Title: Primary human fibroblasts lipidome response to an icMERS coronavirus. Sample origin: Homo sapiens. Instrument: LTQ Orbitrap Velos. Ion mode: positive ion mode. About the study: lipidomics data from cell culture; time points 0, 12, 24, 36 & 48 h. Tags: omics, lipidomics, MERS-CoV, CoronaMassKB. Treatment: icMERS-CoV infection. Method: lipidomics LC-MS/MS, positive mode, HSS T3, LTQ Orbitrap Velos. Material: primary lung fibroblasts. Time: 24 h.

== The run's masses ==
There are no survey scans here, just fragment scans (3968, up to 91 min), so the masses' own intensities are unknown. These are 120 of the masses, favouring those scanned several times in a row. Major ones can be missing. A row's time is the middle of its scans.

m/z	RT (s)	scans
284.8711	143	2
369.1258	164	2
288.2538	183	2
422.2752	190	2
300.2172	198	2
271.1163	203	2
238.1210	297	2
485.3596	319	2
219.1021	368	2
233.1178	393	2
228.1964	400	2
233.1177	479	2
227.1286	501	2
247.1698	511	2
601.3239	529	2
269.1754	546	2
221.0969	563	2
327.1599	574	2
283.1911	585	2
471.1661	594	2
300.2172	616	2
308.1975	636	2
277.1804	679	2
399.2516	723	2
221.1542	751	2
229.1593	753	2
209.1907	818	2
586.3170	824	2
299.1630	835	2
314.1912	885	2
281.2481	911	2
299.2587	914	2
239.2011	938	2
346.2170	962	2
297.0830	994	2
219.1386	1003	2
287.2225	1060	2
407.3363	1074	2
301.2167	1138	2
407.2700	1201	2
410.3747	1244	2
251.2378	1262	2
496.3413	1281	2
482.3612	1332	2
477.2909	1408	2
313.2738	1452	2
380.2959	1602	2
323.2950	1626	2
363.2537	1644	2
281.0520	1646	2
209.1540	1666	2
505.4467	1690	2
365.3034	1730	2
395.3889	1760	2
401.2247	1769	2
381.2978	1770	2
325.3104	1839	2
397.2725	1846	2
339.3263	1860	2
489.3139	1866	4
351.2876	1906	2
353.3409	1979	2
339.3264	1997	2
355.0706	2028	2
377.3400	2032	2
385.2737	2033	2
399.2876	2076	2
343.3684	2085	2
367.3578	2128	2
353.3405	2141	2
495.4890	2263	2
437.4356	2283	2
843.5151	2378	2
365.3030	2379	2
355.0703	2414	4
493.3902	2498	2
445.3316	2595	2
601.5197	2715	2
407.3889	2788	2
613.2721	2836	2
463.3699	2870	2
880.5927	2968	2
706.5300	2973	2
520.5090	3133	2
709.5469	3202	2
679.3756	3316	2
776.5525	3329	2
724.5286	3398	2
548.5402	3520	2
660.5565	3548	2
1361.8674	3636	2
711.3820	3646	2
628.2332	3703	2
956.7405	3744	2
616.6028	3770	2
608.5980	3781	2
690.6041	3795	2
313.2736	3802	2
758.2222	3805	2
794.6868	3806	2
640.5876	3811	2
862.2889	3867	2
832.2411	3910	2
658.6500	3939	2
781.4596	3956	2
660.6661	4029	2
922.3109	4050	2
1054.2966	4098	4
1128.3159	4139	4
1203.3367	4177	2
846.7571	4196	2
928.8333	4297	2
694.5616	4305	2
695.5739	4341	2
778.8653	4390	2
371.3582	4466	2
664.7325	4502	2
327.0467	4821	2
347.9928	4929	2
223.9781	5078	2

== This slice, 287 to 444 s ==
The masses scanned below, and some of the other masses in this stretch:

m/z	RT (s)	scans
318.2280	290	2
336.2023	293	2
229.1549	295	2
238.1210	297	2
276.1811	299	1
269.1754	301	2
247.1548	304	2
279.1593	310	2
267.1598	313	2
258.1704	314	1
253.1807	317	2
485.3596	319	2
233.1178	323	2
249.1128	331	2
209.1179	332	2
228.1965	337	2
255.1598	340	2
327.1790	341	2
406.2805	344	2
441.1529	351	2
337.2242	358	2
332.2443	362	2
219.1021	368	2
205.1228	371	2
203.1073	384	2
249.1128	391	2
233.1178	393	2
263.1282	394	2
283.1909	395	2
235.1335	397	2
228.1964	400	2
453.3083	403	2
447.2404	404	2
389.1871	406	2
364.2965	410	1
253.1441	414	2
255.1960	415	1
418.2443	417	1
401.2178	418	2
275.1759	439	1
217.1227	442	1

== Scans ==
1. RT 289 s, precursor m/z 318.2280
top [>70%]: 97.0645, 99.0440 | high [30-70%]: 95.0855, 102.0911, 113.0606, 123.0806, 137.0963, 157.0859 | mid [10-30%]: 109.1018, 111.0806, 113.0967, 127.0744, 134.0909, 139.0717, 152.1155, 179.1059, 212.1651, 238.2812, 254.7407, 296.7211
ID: Formula candidates: C16H32NO5+, score 0.44. By mass alone: 113.0967 C7H13O+, 111.0806 C7H11O+, 109.1018 C8H13+, 95.0855 C7H11+.

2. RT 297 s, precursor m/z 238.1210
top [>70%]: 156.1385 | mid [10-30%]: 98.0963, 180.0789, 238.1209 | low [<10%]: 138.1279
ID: Formula candidates: C9H21NO4P+, score 0.26. By mass alone: 156.1385 C9H18NO+, 98.0963 C6H12N+.

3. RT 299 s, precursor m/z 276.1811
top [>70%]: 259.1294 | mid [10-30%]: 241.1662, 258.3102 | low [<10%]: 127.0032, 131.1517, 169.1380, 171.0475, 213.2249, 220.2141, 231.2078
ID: Ion formula probably C13H26NO5+. Another ion of the same compound would help confirm this. Some main peaks are unassigned, so the spectrum may be mixed.

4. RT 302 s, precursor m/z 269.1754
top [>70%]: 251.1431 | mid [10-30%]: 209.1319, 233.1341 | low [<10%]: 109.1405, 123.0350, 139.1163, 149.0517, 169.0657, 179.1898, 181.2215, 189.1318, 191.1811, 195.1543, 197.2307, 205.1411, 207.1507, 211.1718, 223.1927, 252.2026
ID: The ion is C15H25O4+. A better scan would help confirm this. Some main peaks are unassigned, so the spectrum may be mixed.

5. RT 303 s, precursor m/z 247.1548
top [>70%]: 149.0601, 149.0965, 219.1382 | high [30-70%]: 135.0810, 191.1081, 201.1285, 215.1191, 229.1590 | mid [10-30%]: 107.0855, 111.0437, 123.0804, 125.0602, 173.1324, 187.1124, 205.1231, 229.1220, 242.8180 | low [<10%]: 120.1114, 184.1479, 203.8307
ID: Ion formula probably C12H23O5+.

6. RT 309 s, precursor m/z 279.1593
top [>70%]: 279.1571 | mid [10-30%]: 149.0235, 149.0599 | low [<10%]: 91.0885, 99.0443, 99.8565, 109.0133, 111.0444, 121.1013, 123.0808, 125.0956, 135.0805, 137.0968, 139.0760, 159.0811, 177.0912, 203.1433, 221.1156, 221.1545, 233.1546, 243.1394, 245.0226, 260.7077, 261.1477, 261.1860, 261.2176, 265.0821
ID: Precursor loses H2O to 261.1477, CH2O2 to 233.1546. By mass alone: 139.0760 C8H11O2+, 137.0968 C9H13O+, 135.0805 C9H11O+, 123.0808 C8H11O+, 121.1013 C9H13+, 111.0444 C6H7O2+, 99.0443 C5H7O2+.

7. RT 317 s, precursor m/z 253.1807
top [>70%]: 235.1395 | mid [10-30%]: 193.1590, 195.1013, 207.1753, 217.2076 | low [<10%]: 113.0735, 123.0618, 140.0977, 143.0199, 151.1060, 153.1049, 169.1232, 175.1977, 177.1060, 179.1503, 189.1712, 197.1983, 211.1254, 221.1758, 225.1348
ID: Ion formula probably C15H25O3+. Some main peaks are unassigned, so the spectrum may be mixed.

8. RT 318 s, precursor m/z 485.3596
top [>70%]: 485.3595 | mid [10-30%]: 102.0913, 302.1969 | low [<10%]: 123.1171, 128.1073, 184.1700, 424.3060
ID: [M+H]+ of C26H48N2O6, probably CC1(C)CC(OC(=O)CCC(=O)OC2CC(C)(C)N(CCO)C(C)(C)C2)CC(C)(C)N1CCO. (p = 0.71). Class: Piperidines.
Annotated peaks: 102.0913 C5H12NO+ | 128.1073 C7H14NO+ | 184.1700 C11H22NO+ from *C1CC(C)(C)N(CCO)C(C)(C)C1 | 302.1969 C15H28NO5+ from *OC(=O)CCC(=O)OC1CC(C)(C)N(CCO)C(C)(C)C1 | 424.3060 C24H42NO5+ loss of C2H7NO | 485.3595 C26H49N2O6+ precursor
Ranked candidates for C26H48N2O6 [M+H]+: CC1(C)CC(OC(=O)CCC(=O)OC2CC(C)(C)N(CCO)C(C)(C)C2)CC(C)(C)N1CCO, p=0.71 | CCON1C(C)(C)CC(OC(=O)CCC(=O)OC2CC(C)(C)N(OCC)C(C)(C)C2)CC1(C)C, p=0.04 | other, p=0.25

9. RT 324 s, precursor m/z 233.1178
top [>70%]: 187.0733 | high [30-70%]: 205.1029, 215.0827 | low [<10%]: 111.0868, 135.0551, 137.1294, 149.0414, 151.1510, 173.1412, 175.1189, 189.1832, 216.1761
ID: The ion is C14H17O3+. A better scan would help confirm this. Some main peaks are unassigned, so the spectrum may be mixed.

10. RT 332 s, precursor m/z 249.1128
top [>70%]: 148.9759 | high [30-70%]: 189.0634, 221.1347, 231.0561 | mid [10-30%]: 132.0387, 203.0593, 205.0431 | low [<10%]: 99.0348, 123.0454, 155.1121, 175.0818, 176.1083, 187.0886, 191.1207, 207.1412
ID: The ion is C14H17O4+. A better scan would help confirm this. Some main peaks are unassigned, so the spectrum may be mixed.

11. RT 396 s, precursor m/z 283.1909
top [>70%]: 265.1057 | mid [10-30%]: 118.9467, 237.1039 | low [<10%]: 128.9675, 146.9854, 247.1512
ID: The ion is C16H27O4+. A better scan would help confirm this. Some main peaks are unassigned, so the spectrum may be mixed.

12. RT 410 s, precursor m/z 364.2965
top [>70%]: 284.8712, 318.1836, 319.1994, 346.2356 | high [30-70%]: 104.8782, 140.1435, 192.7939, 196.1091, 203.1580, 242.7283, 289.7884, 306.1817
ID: Ion formula probably C21H38N3O2+. A better scan would help confirm this.

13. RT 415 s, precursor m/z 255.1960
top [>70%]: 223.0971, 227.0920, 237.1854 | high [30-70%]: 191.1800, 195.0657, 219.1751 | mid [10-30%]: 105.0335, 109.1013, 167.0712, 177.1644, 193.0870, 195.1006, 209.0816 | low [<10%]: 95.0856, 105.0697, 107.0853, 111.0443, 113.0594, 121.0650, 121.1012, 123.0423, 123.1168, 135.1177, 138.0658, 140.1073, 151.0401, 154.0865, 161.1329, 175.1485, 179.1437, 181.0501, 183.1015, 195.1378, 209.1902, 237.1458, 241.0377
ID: Likely formula C15H26O3 ([M+H]+, ion C15H27O3+).

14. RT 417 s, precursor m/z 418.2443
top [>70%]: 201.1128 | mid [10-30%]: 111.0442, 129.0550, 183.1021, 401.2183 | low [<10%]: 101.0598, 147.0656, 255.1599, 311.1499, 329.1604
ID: Formula C20H32O8, ion [M+NH4]+. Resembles (AA-BD)2 cylic (C1(=O)CCCCC(=O)OCCCCOC(=O)CCCCC(=O)OCCCCO1) but not peak for peak; possibly an isomer.
Annotated peaks: 101.0598 C5H9O2+ | 111.0442 C6H7O2+ | 129.0550 C6H9O3+ | 147.0656 C6H11O4+ | 183.1021 C10H15O3+ | 201.1128 C10H17O4+ | 255.1599 C14H23O4+ | 401.2183 C20H33O8+ loss of NH3

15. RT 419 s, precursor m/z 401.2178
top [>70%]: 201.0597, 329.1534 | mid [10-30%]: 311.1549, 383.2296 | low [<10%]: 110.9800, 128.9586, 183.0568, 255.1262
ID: Appears at about the same time as scan 14, and the two masses fit one molecule, C20H32O8, as [M+NH4]+ there and [M+H]+ here. So this ion is probably C20H33O8+.

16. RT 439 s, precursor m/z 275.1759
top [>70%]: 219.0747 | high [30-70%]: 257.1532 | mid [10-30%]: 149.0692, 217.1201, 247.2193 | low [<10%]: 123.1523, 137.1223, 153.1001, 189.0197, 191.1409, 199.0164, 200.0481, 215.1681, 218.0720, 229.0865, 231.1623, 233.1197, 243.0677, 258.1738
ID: Ion formula probably C16H23N2O2+. A better scan would help confirm this. Some main peaks are unassigned, so the spectrum may be mixed.

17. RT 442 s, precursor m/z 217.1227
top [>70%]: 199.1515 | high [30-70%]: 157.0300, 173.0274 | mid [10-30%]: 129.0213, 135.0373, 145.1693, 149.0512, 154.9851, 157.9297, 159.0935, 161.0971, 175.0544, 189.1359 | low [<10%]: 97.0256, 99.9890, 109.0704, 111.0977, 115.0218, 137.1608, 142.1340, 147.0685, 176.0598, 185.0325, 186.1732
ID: The ion is C14H17O2+. A better scan would help confirm this. Some main peaks are unassigned, so the spectrum may be mixed.

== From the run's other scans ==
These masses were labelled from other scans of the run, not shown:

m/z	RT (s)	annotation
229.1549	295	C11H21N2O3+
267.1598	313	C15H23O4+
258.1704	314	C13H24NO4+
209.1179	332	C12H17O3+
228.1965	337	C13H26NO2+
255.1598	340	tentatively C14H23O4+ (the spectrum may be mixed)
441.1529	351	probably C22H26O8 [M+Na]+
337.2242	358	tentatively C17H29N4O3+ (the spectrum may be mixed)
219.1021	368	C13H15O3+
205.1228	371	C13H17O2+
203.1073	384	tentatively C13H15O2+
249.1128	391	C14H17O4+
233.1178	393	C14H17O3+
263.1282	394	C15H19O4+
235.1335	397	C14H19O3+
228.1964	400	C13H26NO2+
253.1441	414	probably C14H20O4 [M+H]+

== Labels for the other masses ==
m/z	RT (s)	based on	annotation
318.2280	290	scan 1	unknown
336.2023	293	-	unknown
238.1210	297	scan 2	unknown
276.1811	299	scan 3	tentatively C13H26NO5+ (the spectrum may be mixed)
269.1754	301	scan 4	probably C15H25O4+ (the spectrum may be mixed)
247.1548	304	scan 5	tentatively C12H23O5+
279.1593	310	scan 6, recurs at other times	unknown (perhaps background, or a peak's tail)
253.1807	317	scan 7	tentatively C15H25O3+ (the spectrum may be mixed)
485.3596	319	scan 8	likely CC1(C)CC(OC(=O)CCC(=O)OC2CC(C)(C)N(CCO)C(C)(C)C2)CC(C)(C)N1CCO, C26H48N2O6 [M+H]+, usually a lab contaminant
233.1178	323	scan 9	probably C14H17O3+ (the spectrum may be mixed)
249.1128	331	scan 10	probably C14H17O4+ (the spectrum may be mixed)
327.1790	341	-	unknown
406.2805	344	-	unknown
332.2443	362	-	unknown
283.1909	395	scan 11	probably C16H27O4+ (the spectrum may be mixed)
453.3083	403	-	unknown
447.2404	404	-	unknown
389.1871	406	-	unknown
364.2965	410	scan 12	tentatively C21H38N3O2+
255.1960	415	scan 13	probably C15H26O3 [M+H]+
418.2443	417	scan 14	tentatively (AA-BD)2 cylic or an isomer, C20H32O8 [M+NH4]+, usually a lab contaminant
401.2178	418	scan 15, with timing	probably [M+H]+ of the molecule that gives 418.2443 (tentatively (AA-BD)2 cylic or an isomer), usually a lab contaminant
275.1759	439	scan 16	tentatively C16H23N2O2+ (the spectrum may be mixed)
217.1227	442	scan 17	probably C14H17O2+ (the spectrum may be mixed)

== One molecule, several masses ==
- At 417 s, 2 masses probably come from one molecule, tentatively (AA-BD)2 cylic or an isomer (C20H32O8), usually a lab contaminant: 418.2443 [M+NH4]+ and 401.2178 [M+H]+.